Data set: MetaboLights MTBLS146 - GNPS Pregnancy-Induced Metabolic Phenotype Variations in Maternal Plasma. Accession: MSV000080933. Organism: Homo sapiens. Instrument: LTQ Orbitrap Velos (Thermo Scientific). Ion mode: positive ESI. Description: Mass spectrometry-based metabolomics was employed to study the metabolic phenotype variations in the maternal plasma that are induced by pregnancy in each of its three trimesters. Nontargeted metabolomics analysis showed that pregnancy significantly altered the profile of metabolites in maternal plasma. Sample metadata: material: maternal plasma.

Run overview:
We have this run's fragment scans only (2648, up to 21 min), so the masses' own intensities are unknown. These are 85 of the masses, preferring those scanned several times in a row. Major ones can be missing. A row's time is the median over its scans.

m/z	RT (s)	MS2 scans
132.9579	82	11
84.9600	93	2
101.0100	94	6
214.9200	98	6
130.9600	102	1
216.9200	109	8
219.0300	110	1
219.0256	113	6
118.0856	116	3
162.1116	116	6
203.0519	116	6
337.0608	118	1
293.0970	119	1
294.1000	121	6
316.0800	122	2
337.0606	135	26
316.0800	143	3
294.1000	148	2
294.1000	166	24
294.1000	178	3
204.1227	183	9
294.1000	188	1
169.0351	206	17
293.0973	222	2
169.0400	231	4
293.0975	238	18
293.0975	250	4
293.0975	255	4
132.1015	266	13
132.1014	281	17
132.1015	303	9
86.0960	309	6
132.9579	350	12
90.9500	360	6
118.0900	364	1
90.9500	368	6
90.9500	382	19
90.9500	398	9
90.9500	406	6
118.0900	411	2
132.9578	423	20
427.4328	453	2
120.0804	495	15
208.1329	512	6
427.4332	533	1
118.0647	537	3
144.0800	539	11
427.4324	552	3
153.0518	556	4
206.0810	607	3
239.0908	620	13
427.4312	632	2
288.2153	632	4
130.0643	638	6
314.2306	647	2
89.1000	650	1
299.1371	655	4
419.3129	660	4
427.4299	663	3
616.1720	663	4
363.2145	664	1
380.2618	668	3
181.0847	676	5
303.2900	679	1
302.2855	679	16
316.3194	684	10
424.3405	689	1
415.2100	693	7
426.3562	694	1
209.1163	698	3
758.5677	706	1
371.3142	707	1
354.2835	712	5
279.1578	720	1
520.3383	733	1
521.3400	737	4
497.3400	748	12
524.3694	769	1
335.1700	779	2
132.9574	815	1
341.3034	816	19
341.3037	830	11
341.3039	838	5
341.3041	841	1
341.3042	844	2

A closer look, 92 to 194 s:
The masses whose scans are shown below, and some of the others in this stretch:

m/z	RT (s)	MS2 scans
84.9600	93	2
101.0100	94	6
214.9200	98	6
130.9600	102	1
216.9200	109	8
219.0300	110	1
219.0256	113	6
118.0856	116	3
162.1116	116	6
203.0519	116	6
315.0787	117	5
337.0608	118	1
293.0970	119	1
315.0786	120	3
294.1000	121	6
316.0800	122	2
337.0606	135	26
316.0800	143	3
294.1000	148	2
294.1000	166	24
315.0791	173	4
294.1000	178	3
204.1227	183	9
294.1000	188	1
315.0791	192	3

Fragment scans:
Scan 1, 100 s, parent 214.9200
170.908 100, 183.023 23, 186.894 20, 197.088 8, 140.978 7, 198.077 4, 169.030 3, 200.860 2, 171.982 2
Reads as inorganic or metal-containing ion. A better scan would help confirm this. (p = 0.78)

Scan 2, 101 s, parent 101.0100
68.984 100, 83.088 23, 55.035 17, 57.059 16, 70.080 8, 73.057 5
Reads as inorganic or metal-containing ion. A better scan would help confirm this. (p = 0.78)

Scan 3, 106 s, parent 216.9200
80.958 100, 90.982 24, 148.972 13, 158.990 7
Reads as inorganic or metal-containing ion. (p = 0.80)

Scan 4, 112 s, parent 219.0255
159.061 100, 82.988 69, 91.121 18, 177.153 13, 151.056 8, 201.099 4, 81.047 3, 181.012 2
Reads as inorganic or metal-containing ion. A better scan would help confirm this. (p = 0.78)

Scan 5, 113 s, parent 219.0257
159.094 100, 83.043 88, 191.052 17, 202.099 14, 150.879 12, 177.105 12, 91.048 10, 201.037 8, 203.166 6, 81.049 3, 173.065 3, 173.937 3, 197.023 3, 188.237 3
Reads as inorganic or metal-containing ion. A better scan would help confirm this. (p = 0.78)

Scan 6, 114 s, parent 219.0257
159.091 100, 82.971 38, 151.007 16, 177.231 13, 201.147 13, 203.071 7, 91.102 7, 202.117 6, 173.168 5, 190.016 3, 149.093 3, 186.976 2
Reads as inorganic or metal-containing ion. A better scan would help confirm this. (p = 0.78)

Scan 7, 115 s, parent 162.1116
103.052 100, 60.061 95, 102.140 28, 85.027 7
Best ion formula, uncertain: C7H16NO3+. A better scan would help confirm this. Much of the strong signal is not assigned to this ion.

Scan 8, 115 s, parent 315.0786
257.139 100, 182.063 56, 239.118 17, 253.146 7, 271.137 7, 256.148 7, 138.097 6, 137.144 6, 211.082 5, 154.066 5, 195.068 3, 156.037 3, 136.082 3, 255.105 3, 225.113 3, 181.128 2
Best ion formula, uncertain: C10H16N2NaO8+. A better scan would help confirm this. Much of the strong signal is not assigned to this ion.

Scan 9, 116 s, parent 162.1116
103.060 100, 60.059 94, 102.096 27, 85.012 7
Best ion formula, uncertain: C7H16NO3+. A better scan would help confirm this. Much of the strong signal is not assigned to this ion.

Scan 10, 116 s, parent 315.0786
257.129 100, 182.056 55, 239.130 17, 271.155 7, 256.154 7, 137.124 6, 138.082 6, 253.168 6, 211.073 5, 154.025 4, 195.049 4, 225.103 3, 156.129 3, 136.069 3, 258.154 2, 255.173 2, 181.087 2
Best ion formula, uncertain: C10H16N2NaO8+. A better scan would help confirm this. Much of the strong signal is not assigned to this ion.

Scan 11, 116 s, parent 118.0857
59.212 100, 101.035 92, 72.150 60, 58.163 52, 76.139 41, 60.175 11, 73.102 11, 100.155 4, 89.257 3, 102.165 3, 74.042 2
Best ion formula, uncertain: C5H12NO2+. A better scan would help confirm this. Much of the strong signal is not assigned to this ion.

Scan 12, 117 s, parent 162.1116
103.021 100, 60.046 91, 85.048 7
Best ion formula, uncertain: C7H16NO3+. A better scan would help confirm this. Much of the strong signal is not assigned to this ion.

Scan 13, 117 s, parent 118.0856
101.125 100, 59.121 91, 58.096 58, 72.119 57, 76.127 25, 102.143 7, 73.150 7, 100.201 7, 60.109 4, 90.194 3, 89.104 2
Best ion formula, uncertain: C5H12NO2+. A better scan would help confirm this. Much of the strong signal is not assigned to this ion.

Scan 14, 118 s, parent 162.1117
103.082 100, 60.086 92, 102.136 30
Best ion formula, uncertain: C7H16NO3+. A better scan would help confirm this. Much of the strong signal is not assigned to this ion.

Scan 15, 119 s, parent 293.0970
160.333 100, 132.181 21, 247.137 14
Composition C10H17N2O8+; not identified further. A better scan would help confirm this. Much of the strong signal is not assigned to this ion.

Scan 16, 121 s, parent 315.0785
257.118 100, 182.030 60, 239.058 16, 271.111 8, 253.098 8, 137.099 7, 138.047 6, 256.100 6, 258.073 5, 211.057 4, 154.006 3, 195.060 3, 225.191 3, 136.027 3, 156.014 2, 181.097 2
Best ion formula, uncertain: C10H16N2NaO8+. A better scan would help confirm this. Much of the strong signal is not assigned to this ion.

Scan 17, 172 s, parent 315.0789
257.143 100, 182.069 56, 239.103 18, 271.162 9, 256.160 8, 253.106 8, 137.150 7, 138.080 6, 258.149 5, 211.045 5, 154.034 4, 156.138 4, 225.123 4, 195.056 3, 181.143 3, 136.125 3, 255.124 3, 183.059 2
Best ion formula, uncertain: C10H16N2NaO8+. A better scan would help confirm this. Much of the strong signal is not assigned to this ion.

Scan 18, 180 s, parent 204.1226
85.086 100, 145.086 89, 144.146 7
Best ion formula, uncertain: C9H18NO4+. A better scan would help confirm this.

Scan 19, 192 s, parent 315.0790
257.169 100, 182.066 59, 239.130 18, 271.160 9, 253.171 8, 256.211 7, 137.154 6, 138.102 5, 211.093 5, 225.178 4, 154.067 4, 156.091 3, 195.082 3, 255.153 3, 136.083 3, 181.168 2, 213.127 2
Best ion formula, uncertain: C10H16N2NaO8+. A better scan would help confirm this. Much of the strong signal is not assigned to this ion.

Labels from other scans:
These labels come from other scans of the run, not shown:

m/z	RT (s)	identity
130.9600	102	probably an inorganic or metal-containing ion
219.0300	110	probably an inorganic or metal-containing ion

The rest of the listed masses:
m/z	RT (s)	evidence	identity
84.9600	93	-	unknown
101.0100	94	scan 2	probably an inorganic or metal-containing ion
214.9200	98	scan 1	probably an inorganic or metal-containing ion
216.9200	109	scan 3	probably an inorganic or metal-containing ion
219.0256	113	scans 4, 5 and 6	probably an inorganic or metal-containing ion
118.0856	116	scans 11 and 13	tentatively C5H12NO2+ (the spectrum may be mixed)
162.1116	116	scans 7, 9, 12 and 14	tentatively C7H16NO3+ (the spectrum may be mixed)
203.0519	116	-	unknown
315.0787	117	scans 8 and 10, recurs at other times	tentatively C10H16N2NaO8+ (the spectrum may be mixed) (perhaps background, or a peak's tail)
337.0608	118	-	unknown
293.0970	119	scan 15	probably C10H17N2O8+ (the spectrum may be mixed)
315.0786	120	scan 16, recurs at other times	tentatively C10H16N2NaO8+ (the spectrum may be mixed) (perhaps background, or a peak's tail)
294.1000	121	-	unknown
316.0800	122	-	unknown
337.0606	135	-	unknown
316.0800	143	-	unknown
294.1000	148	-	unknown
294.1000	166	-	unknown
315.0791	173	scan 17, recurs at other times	tentatively C10H16N2NaO8+ (the spectrum may be mixed) (perhaps background, or a peak's tail)
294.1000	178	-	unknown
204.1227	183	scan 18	tentatively C9H18NO4+
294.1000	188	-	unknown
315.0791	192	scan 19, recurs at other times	tentatively C10H16N2NaO8+ (the spectrum may be mixed) (perhaps background, or a peak's tail)